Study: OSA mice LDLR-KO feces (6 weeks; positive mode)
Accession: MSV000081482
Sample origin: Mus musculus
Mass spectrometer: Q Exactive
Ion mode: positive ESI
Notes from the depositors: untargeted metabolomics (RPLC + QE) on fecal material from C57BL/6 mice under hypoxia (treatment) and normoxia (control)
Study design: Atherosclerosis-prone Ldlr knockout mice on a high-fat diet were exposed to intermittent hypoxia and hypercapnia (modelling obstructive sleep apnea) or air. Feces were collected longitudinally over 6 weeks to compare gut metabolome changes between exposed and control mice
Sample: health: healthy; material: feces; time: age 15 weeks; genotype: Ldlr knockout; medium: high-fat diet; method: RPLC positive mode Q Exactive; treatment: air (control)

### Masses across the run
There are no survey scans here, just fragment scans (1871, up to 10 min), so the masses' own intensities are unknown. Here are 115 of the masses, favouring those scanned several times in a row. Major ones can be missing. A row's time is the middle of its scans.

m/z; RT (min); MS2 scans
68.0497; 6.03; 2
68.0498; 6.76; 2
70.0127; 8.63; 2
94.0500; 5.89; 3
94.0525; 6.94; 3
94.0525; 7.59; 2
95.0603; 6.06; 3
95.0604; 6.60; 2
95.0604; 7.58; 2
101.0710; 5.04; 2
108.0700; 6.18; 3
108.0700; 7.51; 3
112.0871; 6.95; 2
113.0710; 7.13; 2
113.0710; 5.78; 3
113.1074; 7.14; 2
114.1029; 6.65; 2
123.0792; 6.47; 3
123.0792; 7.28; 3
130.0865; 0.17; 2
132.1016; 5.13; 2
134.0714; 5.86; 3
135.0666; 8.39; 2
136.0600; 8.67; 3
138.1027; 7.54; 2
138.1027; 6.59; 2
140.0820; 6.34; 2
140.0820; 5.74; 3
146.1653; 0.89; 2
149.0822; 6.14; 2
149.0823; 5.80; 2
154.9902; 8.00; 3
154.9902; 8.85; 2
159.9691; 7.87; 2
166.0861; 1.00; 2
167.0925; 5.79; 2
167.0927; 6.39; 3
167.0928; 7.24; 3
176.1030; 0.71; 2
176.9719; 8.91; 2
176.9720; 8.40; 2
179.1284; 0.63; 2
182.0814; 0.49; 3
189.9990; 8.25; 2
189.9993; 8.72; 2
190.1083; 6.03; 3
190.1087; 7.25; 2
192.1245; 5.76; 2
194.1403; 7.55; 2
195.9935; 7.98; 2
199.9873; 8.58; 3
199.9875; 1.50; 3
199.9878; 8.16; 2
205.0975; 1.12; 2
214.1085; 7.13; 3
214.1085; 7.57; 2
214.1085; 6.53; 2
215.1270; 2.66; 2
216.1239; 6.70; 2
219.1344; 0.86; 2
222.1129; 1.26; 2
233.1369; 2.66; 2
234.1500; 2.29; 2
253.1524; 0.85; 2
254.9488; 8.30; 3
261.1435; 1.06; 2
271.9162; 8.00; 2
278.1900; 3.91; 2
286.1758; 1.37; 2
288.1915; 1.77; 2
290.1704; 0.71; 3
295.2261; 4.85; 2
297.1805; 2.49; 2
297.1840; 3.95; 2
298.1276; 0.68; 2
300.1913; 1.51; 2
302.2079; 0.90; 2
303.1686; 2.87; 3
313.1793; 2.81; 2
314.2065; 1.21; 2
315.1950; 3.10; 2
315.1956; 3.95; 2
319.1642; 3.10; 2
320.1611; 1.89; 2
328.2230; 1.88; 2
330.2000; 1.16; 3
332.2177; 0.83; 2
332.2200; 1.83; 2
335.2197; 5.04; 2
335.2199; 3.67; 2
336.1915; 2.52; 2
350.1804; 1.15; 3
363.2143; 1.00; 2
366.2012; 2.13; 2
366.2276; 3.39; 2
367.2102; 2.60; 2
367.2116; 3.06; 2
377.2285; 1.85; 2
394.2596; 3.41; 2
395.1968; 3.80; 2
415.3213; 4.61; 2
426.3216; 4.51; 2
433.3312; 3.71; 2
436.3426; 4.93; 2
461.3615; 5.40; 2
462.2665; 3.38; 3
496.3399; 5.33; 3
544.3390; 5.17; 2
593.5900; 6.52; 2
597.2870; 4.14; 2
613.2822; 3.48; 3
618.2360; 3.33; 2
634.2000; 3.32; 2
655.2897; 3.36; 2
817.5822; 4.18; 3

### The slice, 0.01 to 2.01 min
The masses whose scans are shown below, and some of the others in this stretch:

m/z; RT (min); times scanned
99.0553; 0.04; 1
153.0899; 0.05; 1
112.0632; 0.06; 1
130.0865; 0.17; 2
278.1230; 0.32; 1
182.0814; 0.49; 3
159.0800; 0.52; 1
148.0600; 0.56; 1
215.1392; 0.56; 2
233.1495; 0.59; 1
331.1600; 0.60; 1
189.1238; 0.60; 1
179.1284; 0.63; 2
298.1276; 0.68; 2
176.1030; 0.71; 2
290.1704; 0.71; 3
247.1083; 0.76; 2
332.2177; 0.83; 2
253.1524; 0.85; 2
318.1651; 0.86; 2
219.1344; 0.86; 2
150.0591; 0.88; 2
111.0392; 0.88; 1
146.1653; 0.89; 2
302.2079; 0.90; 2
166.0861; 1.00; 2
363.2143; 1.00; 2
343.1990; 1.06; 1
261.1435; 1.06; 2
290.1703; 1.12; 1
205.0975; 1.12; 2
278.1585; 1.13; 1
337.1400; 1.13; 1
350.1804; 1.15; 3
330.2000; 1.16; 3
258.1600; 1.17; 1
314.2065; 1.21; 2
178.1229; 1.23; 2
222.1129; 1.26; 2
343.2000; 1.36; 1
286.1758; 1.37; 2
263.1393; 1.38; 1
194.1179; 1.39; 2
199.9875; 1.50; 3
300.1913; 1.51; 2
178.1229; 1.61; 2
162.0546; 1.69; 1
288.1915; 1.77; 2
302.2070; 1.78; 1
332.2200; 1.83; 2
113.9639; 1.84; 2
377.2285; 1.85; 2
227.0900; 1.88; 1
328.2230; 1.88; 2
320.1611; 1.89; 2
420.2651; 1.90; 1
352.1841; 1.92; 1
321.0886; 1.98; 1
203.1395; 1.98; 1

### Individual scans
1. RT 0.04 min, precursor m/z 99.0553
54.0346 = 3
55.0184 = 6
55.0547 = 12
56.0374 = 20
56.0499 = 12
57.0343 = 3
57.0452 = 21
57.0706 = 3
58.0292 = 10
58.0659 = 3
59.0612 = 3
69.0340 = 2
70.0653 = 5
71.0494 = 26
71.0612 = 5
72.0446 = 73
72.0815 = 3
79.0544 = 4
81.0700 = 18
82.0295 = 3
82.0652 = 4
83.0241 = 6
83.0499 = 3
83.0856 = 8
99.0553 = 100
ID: Ion C4H7N2O+, likely [M+H]+ of C4H6N2O; structure open.
Assigned peaks: 55.0184 C3H3O+ (CH4N2 lost); 56.0499 C3H6N+ (HNCO lost); 57.0343 C3H5O+ (CH2N2 lost); 57.0452 C2H5N2+ (C2H2O lost); 58.0292 C2H4NO+ (C2H3N lost); 71.0612 C3H7N2+ (CO lost); 72.0446 C3H6NO+ (HCN lost); 83.0241 C3H3N2O+ (CH4 lost); 99.0553 precursor

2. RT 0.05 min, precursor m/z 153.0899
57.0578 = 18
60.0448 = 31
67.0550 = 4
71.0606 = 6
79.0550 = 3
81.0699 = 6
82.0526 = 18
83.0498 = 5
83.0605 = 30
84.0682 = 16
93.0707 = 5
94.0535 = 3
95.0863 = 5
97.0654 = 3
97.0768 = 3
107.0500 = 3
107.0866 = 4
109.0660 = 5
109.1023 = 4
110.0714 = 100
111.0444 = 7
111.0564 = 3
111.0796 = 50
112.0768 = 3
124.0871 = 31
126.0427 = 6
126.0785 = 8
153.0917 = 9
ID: Ion C9H13O2+, likely [M+H]+ of C9H12O2; structure open.
Assigned peaks: 67.0550 C5H7+ (C4H6O2 lost); 81.0699 C6H9+ (C3H4O2 lost); 83.0498 C5H7O+ (C4H6O lost); 93.0707 C7H9+ (C2H4O2 lost); 95.0863 C7H11+ (C2H2O2 lost); 109.0660 C7H9O+ (C2H4O lost); 109.1023 C8H13+ (CO2 lost); 111.0444 C6H7O2+ (C3H6 lost); 111.0796 C7H11O+ (C2H2O lost); 153.0917 precursor

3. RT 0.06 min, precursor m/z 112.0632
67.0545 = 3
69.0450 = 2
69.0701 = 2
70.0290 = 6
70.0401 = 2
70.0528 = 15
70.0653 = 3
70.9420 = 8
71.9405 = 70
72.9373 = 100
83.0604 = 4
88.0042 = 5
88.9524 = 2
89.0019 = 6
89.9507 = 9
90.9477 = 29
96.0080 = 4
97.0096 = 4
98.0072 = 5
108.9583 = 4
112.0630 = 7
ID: Mass differences fit C2H2O to 70.0528. Low-mass fragments fit 70.0290 C3H4NO+.

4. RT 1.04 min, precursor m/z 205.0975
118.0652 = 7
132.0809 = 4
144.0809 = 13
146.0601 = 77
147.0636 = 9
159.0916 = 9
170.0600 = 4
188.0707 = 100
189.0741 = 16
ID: Tryptophan, C11H12N2O2, [M+H]+, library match (level 2). SMILES NC(Cc1c[nH]c2ccccc12)C(=O)O Could also be O=C(O)CNCc1c[nH]c2ccccc12. Belongs to Indoles and derivatives.
Assigned peaks: 118.0652 C8H8N+ (C3H5NO2 lost); 132.0809 C9H10N+ (C2H3NO2 lost); 144.0809 C10H10N+ (CH3NO2 lost); 146.0601 C9H8NO+ (C2H5NO lost); 159.0916 C10H11N2+ (CH2O2 lost); 170.0600 C11H8NO+ (H2O + NH3 lost); 188.0707 C11H10NO2+ (NH3 lost)

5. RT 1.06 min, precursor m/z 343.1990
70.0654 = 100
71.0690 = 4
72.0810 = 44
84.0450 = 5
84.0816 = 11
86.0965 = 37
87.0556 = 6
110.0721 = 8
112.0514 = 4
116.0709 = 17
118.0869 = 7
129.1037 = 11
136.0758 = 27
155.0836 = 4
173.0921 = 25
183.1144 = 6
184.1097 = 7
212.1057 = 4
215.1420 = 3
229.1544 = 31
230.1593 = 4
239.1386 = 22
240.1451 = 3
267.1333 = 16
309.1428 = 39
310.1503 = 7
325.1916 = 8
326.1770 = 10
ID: Ion C15H27N4O5+, likely [M+H]+ of C15H26N4O5; structure open.
Assigned peaks: 70.0654 C4H8N+; 72.0810 C4H10N+; 84.0450 C4H6NO+; 84.0816 C5H10N+; 86.0965 C5H12N+; 87.0556 C3H7N2O+; 110.0721 C5H8N3+; 112.0514 C4H6N3O+; 116.0709 C5H10NO2+; 118.0869 C5H12NO2+; 136.0758 C8H10NO+; 173.0921 C7H13N2O3+ (C8H14N2O2 lost); 229.1544 C11H21N2O3+ (C4H6N2O2 lost); 239.1386 C12H19N2O3+ (C3H8N2O2 lost); 267.1333 C13H19N2O4+ (C2H8N2O lost)

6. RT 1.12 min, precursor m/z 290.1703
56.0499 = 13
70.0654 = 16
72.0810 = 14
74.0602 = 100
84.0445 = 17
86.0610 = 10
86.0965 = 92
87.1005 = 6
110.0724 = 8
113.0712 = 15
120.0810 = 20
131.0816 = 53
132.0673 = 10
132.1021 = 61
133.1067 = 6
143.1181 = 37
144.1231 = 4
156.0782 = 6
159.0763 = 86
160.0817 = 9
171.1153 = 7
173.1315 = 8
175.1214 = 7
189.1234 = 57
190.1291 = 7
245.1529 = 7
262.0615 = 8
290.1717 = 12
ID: Ion C12H24N3O5+, likely [M+H]+ of C12H23N3O5; structure open.
Assigned peaks: 56.0499 C3H6N+; 70.0654 C4H8N+; 72.0810 C4H10N+; 74.0602 C3H8NO+; 84.0445 C4H6NO+; 86.0610 C4H8NO+; 86.0965 C5H12N+; 113.0712 C5H9N2O+ (C7H15NO4 lost); 120.0810 C8H10N+; 131.0816 C5H11N2O2+ (C7H13NO3 lost); 132.1021 C6H14NO2+ (C6H10N2O3 lost); 143.1181 C7H15N2O+ (C5H9NO4 lost); 159.0763 C6H11N2O3+ (C6H13NO2 lost); 189.1234 C8H17N2O3+ (C4H7NO2 lost); 290.1717 precursor
Possible structures for C12H23N3O5 [M+H]+ (probability): Thr-Gly-Leu, CC(C)CC(NC(=O)CNC(=O)C(N)C(C)O)C(=O)O 0.29; Thr-Gly-Ile, CCC(C)C(NC(=O)CNC(=O)C(N)C(C)O)C(=O)O 0.13; other 0.58

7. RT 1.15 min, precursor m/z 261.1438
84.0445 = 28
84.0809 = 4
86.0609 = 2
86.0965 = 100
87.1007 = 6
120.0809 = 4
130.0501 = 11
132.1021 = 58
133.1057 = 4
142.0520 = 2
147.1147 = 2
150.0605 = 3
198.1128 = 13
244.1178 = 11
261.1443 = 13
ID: C11H20N2O5, seen as [M+H]+. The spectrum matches gamma-Glutamylleucine, CC(C)CC(N=C(O)CCC(N)C(=O)O)C(=O)O (MSI level 2). Isomers are not excluded.
Assigned peaks: 84.0445 C4H6NO+ (C7H15NO4 lost); 86.0609 C4H8NO+ (C7H13NO4 lost); 86.0965 C5H12N+ (C6H9NO5 lost); 130.0501 C5H8NO3+ (C6H13NO2 lost); 132.1021 C6H14NO2+ (C5H7NO3 lost); 198.1128 C10H16NO3+ (CH5NO2 lost); 244.1178 C11H18NO5+ (NH3 lost); 261.1443 precursor

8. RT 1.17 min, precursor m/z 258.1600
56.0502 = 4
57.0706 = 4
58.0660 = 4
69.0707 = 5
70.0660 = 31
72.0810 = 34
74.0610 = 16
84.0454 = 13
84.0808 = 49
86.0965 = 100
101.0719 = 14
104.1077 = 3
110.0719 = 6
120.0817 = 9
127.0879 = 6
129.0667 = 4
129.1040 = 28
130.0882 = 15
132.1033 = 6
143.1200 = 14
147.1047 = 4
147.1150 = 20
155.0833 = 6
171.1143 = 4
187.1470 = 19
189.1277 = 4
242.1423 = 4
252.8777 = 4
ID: Ranked ion formulas (unconfirmed): C15H20N3O+ 0.61. If right, neutral C15H19N3O, [M+H]+. Assuming C15H20N3O+: peaks explained: 189.1277 C13H17O+, 187.1470 C14H19+, 127.0879 C6H11N2O+, 120.0817 C8H10N+, 110.0719 C5H8N3+, 101.0719 C4H9N2O+, 86.0965 C5H12N+, 84.0808 C5H10N+, 84.0454 C4H6NO+, 74.0610 C3H8NO+, 72.0810 C4H10N+, 70.0660 C4H8N+, 69.0707 C5H9+.

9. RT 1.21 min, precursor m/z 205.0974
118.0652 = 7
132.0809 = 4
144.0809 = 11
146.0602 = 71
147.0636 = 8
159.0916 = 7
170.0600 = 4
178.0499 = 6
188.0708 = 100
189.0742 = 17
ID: Level 2: Tryptophan | C11H12N2O2 | [M+H]+ | c12ccccc1[nH]cc2CC(N)C(=O)O Could also be O=C(O)CNCc1c[nH]c2ccccc12.
Assigned peaks: 118.0652 C8H8N+ (C3H5NO2 lost); 132.0809 C9H10N+ (C2H3NO2 lost); 144.0809 C10H10N+ (CH3NO2 lost); 146.0602 C9H8NO+ (C2H5NO lost); 159.0916 C10H11N2+ (CH2O2 lost); 170.0600 C11H8NO+ (H2O + NH3 lost); 188.0708 C11H10NO2+ (NH3 lost)

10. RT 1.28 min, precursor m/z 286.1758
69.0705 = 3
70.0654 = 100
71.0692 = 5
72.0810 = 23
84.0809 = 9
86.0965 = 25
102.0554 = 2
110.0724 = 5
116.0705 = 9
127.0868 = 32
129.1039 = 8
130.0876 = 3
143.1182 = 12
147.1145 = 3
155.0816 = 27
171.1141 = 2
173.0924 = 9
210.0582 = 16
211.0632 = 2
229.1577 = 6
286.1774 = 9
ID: Ion C13H24N3O4+, likely [M+H]+ of C13H23N3O4; structure open.
Assigned peaks: 70.0654 C4H8N+; 72.0810 C4H10N+; 84.0809 C5H10N+; 86.0965 C5H12N+; 116.0705 C5H10NO2+ (C8H14N2O2 lost); 127.0868 C6H11N2O+ (C7H13NO3 lost); 143.1182 C7H15N2O+ (C6H9NO3 lost); 155.0816 C7H11N2O2+ (C6H13NO2 lost); 173.0924 C7H13N2O3+ (C6H11NO lost); 286.1774 precursor
Possible structures for C13H23N3O4 [M+H]+ (probability): Gly-Pro-Ile, CCC(C)C(NC(=O)C1CCCN1C(=O)CN)C(=O)O 0.16; Gly-Pro-Leu, CC(C)CC(NC(=O)C1CCCN1C(=O)CN)C(=O)O 0.10; other 0.74

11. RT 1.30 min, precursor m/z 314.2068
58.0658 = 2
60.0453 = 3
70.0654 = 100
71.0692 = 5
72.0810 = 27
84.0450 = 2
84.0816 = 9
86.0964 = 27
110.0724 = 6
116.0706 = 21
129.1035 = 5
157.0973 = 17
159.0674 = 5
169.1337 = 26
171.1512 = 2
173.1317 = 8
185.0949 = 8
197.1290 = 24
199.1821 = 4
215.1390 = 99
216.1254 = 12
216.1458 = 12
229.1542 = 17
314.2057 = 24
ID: Ion C15H28N3O4+, likely [M+H]+ of C15H27N3O4; structure open.
Assigned peaks: 70.0654 C4H8N+; 72.0810 C4H10N+; 84.0816 C5H10N+; 86.0964 C5H12N+; 116.0706 C5H10NO2+ (C10H18N2O2 lost); 129.1035 C6H13N2O+ (C9H15NO3 lost); 157.0973 C7H13N2O2+ (C8H15NO2 lost); 169.1337 C9H17N2O+ (C6H11NO3 lost); 173.1317 C13H17+; 185.0949 C13H13O+; 197.1290 C10H17N2O2+ (C5H11NO2 lost); 199.1821 C11H23N2O+ (C4H5NO3 lost); 215.1390 C10H19N2O3+ (C5H9NO lost); 229.1542 C11H21N2O3+ (C4H7NO lost); 314.2057 precursor

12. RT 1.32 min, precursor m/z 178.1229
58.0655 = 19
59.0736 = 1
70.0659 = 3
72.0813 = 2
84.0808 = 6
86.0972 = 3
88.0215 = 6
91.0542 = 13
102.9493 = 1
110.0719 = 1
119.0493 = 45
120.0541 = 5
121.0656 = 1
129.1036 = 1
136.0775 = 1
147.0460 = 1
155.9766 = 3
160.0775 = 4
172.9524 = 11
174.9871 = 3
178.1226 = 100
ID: The ion is C11H16NO+. Likely class: Benzene and substituted derivatives.
Assigned peaks: 58.0655 C3H8N+ (C8H8O lost); 70.0659 C4H8N+ (C7H8O lost); 72.0813 C4H10N+ (C7H6O lost); 84.0808 C5H10N+ (C6H6O lost); 86.0972 C5H12N+ (C6H4O lost); 91.0542 C7H7+ (C4H9NO lost); 119.0493 C8H7O+ (C3H9N lost); 178.1226 precursor
Possible structures for C11H16NO [M]+ (probability): (2-formylphenyl)methyl-trimethylazanium, C[N+](C)(C)Cc1ccccc1C=O 0.28; (3-formylphenyl)methyl-trimethylazanium, C[N+](C)(C)Cc1cccc(C=O)c1 0.22; trimethyl(phenacyl)azanium, C[N+](C)(C)CC(=O)c1ccccc1 0.10; other 0.40

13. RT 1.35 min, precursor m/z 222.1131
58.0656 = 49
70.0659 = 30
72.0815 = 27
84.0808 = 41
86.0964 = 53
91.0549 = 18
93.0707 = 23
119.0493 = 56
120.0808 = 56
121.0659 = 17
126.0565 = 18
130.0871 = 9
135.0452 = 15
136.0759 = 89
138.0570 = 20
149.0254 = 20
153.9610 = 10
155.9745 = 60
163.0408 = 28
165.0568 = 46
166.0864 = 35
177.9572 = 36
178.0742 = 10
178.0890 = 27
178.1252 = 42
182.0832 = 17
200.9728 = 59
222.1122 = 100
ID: Ion C12H16NO3+, likely [M+H]+ of C12H15NO3; structure open.
Assigned peaks: 58.0656 C3H8N+ (C9H8O3 lost); 70.0659 C4H8N+ (C8H8O3 lost); 72.0815 C4H10N+ (C8H6O3 lost); 84.0808 C5H10N+ (C7H6O3 lost); 86.0964 C5H12N+ (C7H4O3 lost); 91.0549 C7H7+ (C5H9NO3 lost); 93.0707 C7H9+ (C5H7NO3 lost); 119.0493 C8H7O+ (C4H9NO2 lost); 120.0808 C8H10N+ (C4H6O3 lost); 121.0659 C8H9O+ (C4H7NO2 lost); 130.0871 C6H12NO2+ (C6H4O lost); 135.0452 C8H7O2+ (C4H9NO lost); 136.0759 C8H10NO+ (C4H6O2 lost); 166.0864 C9H12NO2+ (C3H4O lost); 222.1122 precursor
Possible structures for C12H15NO3 [M+H]+ (probability): 3-phenyl-2-(propanoylamino)propanoic acid, CCC(=O)NC(Cc1ccccc1)C(=O)O 0.19; other 0.81

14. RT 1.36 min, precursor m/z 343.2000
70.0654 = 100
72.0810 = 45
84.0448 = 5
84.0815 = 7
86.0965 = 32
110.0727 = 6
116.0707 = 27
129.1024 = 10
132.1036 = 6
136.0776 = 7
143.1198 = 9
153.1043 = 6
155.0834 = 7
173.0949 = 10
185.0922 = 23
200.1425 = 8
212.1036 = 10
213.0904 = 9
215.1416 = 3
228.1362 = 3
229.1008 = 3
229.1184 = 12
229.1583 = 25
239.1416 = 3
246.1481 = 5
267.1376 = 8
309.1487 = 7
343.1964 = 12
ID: Ion C15H27N4O5+, likely [M+H]+ of C15H26N4O5; structure open.
Assigned peaks: 70.0654 C4H8N+; 72.0810 C4H10N+; 84.0448 C4H6NO+; 84.0815 C5H10N+; 86.0965 C5H12N+; 116.0707 C5H10NO2+; 129.1024 C6H13N2O+; 185.0922 C8H13N2O3+ (C7H14N2O2 lost); 200.1425 C14H18N+; 212.1036 C9H14N3O3+ (C6H13NO2 lost); 229.1184 C10H17N2O4+ (C5H10N2O lost); 343.1964 precursor
Possible structures for C15H26N4O5 [M+H]+ (probability): Asn-Ile-Pro, CCC(C)C(NC(=O)C(N)CC(N)=O)C(=O)N1CCCC1C(=O)O 0.11; Asn-Leu-Pro, CC(C)CC(NC(=O)C(N)CC(N)=O)C(=O)N1CCCC1C(=O)O 0.06; other 0.83

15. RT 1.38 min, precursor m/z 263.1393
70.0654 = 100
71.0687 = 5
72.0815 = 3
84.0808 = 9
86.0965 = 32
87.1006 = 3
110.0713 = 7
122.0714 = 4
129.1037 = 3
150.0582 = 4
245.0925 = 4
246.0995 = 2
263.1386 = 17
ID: The ion is C14H19N2O3+. Likely class: Carboxylic acids and derivatives.
Assigned peaks: 70.0654 C4H8N+ (C10H11NO3 lost); 84.0808 C5H10N+ (C9H9NO3 lost); 86.0965 C5H12N+ (C9H7NO3 lost); 263.1386 precursor

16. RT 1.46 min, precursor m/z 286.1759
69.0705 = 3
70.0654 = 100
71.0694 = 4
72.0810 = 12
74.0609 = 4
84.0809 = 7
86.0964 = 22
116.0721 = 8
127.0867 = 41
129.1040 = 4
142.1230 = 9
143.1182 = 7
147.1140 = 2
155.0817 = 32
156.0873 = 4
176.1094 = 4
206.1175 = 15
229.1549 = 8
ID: Ion C13H24N3O4+, likely [M+H]+ of C13H23N3O4; structure open.
Assigned peaks: 70.0654 C4H8N+; 72.0810 C4H10N+; 84.0809 C5H10N+; 86.0964 C5H12N+; 127.0867 C6H11N2O+ (C7H13NO3 lost); 142.1230 C8H16NO+ (C5H8N2O3 lost); 143.1182 C7H15N2O+ (C6H9NO3 lost); 155.0817 C7H11N2O2+ (C6H13NO2 lost); 206.1175 C12H16NO2+; 229.1549 C11H21N2O3+ (C2H3NO lost)
Possible structures for C13H23N3O4 [M+H]+ (probability): Gly-Pro-Ile, CCC(C)C(NC(=O)C1CCCN1C(=O)CN)C(=O)O 0.15; Gly-Pro-Leu, CC(C)CC(NC(=O)C1CCCN1C(=O)CN)C(=O)O 0.10; other 0.75

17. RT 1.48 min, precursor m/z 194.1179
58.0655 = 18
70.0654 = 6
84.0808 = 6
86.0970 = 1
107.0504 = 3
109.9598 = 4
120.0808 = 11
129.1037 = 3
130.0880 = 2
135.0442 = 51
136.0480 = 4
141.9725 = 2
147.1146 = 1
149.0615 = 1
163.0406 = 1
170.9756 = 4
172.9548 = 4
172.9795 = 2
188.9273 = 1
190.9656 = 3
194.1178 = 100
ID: The ion is C11H16NO2+.
Assigned peaks: 58.0655 C3H8N+ (C8H8O2 lost); 70.0654 C4H8N+ (C7H8O2 lost); 84.0808 C5H10N+ (C6H6O2 lost); 107.0504 C7H7O+ (C4H9NO lost); 120.0808 C8H10N+ (C3H6O2 lost); 135.0442 C8H7O2+ (C3H9N lost); 194.1178 precursor

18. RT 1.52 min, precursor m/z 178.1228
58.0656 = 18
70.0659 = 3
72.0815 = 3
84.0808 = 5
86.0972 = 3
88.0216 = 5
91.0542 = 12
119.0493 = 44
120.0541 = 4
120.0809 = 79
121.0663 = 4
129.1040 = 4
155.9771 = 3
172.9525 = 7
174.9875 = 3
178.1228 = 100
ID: The ion is C11H16NO+.
Assigned peaks: 58.0656 C3H8N+ (C8H8O lost); 70.0659 C4H8N+ (C7H8O lost); 84.0808 C5H10N+ (C6H6O lost); 91.0542 C7H7+ (C4H9NO lost); 119.0493 C8H7O+ (C3H9N lost); 120.0809 C8H10N+ (C3H6O lost); 178.1228 precursor
Possible structures for C11H16NO [M]+ (probability): trimethyl(phenacyl)azanium, C[N+](C)(C)CC(=O)c1ccccc1 0.39; other 0.61

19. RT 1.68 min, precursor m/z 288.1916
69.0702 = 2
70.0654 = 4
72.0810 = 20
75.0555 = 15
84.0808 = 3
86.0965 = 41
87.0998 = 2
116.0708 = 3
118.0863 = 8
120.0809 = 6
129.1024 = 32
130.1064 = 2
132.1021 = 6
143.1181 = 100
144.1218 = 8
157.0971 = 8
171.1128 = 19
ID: Ion C13H26N3O4+, likely [M+H]+ of C13H25N3O4; structure open.
Assigned peaks: 70.0654 C4H8N+; 72.0810 C4H10N+; 75.0555 C2H7N2O+; 86.0965 C5H12N+; 118.0863 C5H12NO2+ (C8H14N2O2 lost); 120.0809 C8H10N+; 129.1024 C6H13N2O+ (C7H13NO3 lost); 132.1021 C6H14NO2+ (C7H12N2O2 lost); 143.1181 C7H15N2O+ (C6H11NO3 lost); 157.0971 C7H13N2O2+ (C6H13NO2 lost); 171.1128 C8H15N2O2+ (C5H11NO2 lost)
Possible structures for C13H25N3O4 [M+H]+ (probability): Gly-Ile-Val, CCC(C)C(NC(=O)CN)C(=O)NC(C(=O)O)C(C)C 0.23; Gly-Leu-Val, CC(C)CC(NC(=O)CN)C(=O)NC(C(=O)O)C(C)C 0.07; other 0.70

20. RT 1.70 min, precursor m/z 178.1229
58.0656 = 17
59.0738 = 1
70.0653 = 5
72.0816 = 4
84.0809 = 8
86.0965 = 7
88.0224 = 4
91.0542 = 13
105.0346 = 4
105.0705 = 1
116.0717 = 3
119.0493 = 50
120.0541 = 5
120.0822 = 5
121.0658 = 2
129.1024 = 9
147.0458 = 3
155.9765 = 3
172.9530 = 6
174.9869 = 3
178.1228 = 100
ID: The ion is C11H16NO+.
Assigned peaks: 58.0656 C3H8N+ (C8H8O lost); 70.0653 C4H8N+ (C7H8O lost); 72.0816 C4H10N+ (C7H6O lost); 84.0809 C5H10N+ (C6H6O lost); 86.0965 C5H12N+ (C6H4O lost); 91.0542 C7H7+ (C4H9NO lost); 105.0346 C7H5O+ (C4H11N lost); 119.0493 C8H7O+ (C3H9N lost); 178.1228 precursor
Possible structures for C11H16NO [M]+ (probability): (3-formylphenyl)methyl-trimethylazanium, C[N+](C)(C)Cc1cccc(C=O)c1 0.22; (2-formylphenyl)methyl-trimethylazanium, C[N+](C)(C)Cc1ccccc1C=O 0.22; trimethyl(phenacyl)azanium, C[N+](C)(C)CC(=O)c1ccccc1 0.16; (4-formylphenyl)methyl-trimethylazanium, C[N+](C)(C)Cc1ccc(C=O)cc1 0.04; other 0.36

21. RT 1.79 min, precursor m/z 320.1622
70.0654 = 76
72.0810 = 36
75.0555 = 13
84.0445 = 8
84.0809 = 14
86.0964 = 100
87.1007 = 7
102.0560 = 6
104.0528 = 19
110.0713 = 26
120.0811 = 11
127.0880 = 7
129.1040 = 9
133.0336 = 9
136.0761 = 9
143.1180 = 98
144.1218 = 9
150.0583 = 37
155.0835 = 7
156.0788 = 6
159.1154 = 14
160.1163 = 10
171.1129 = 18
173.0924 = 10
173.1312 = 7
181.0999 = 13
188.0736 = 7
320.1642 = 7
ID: Ion C13H26N3O4S+, likely [M+H]+ of C13H25N3O4S; structure open.
Assigned peaks: 70.0654 C4H8N+; 72.0810 C4H10N+; 75.0555 C2H7N2O+; 84.0445 C4H6NO+; 84.0809 C5H10N+; 86.0964 C5H12N+; 102.0560 C4H8NO2+; 104.0528 C4H10NS+; 110.0713 C5H8N3+; 120.0811 C8H10N+; 136.0761 C8H10NO+; 143.1180 C7H15N2O+ (C6H11NO3S lost); 150.0583 C5H12NO2S+ (C8H14N2O2 lost); 160.1163 C8H18NS+ (C5H8N2O4 lost); 171.1129 C8H15N2O2+ (C5H11NO2S lost); 173.0924 C7H13N2O3+ (C6H13NOS lost); 181.0999 C6H17N2O2S+ (C7H9NO2 lost); 188.0736 C8H14NO2S+ (C5H12N2O2 lost); 320.1642 precursor
Possible structures for C13H25N3O4S [M+H]+ (probability): Gly-Ile-Met, CCC(C)C(NC(=O)CN)C(=O)NC(CCSC)C(=O)O 0.18; other 0.82

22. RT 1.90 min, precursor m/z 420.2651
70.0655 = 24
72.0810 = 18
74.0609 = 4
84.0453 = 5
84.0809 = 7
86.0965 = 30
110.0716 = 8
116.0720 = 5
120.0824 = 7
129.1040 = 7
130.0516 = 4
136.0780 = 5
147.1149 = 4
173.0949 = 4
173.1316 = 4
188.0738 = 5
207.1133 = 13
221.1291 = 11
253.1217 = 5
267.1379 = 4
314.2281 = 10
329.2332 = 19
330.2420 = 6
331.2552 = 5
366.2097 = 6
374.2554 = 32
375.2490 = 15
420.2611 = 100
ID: Low-mass fragments fit 86.0965 C5H12N+, 84.0809 C5H10N+, 84.0453 C4H6NO+, 74.0609 C3H8NO+, 72.0810 C4H10N+, 70.0655 C4H8N+.

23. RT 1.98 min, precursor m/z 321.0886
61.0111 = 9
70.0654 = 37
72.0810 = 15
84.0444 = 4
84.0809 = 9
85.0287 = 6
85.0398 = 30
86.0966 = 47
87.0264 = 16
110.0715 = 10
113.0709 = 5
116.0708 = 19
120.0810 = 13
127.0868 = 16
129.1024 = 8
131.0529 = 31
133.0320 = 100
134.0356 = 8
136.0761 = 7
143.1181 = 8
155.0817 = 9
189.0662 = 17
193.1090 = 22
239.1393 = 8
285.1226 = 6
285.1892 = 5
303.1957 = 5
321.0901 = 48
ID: Low-mass fragments fit 120.0810 C8H10N+, 116.0708 C5H10NO2+, 86.0966 C5H12N+, 85.0398 C3H5N2O+, 85.0287 C4H5O2+, 84.0809 C5H10N+, 72.0810 C4H10N+, 70.0654 C4H8N+. Ranked ion formulas (unconfirmed): C15H17N2O4S+ 0.11.

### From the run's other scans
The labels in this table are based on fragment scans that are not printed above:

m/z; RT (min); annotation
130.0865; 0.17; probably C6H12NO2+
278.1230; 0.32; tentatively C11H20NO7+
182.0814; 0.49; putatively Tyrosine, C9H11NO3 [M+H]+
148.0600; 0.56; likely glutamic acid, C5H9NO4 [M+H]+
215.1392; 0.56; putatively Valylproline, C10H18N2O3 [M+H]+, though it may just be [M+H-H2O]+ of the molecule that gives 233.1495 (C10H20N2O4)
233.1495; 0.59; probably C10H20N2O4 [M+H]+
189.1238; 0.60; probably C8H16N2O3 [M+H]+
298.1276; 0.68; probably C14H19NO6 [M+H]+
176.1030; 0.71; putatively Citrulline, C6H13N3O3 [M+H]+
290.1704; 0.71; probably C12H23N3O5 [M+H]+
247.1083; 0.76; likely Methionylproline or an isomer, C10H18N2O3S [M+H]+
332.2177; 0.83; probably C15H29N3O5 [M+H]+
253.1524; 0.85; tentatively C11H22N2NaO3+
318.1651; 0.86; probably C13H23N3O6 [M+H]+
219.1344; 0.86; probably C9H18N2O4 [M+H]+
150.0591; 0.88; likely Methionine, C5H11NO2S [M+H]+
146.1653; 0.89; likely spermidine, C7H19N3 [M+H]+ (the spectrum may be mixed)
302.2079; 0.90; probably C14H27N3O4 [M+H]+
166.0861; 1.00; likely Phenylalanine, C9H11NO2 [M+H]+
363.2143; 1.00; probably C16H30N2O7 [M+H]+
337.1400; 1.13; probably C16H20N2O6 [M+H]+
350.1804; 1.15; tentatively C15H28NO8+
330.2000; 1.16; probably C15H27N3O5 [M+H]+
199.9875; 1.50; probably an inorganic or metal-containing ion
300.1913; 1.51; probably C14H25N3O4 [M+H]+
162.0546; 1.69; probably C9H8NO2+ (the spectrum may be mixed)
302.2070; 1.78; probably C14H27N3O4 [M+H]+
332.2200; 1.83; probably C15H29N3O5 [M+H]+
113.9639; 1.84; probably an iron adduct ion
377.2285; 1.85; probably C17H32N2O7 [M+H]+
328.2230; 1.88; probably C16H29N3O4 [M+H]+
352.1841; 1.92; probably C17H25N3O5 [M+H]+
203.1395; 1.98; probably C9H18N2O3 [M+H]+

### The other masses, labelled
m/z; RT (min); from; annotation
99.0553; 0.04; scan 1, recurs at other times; probably C4H6N2O [M+H]+ (perhaps background, or a peak's tail)
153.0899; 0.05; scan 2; probably C9H12O2 [M+H]+
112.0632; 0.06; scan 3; unknown
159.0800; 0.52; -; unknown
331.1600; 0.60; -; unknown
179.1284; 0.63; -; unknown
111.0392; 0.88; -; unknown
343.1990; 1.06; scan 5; probably C15H26N4O5 [M+H]+
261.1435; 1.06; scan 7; putatively gamma-Glutamylleucine or an isomer, C11H20N2O5 [M+H]+
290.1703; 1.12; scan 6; probably C12H23N3O5 [M+H]+
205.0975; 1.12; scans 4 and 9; putatively Tryptophan or an isomer, C11H12N2O2 [M+H]+
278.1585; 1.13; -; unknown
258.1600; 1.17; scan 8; unknown
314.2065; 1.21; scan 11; probably C15H27N3O4 [M+H]+
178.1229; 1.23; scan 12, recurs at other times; C11H16NO+ (perhaps background, or a peak's tail)
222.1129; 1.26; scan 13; probably C12H15NO3 [M+H]+
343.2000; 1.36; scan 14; probably C15H26N4O5 [M+H]+
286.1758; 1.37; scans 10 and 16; probably C13H23N3O4 [M+H]+
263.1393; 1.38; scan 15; C14H19N2O3+
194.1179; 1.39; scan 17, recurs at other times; C11H16NO2+ (perhaps background, or a peak's tail)
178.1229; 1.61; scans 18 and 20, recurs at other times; C11H16NO+ (perhaps background, or a peak's tail)
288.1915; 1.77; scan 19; probably C13H25N3O4 [M+H]+
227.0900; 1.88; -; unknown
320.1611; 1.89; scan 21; probably C13H25N3O4S [M+H]+
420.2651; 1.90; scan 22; unknown
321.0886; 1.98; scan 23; unknown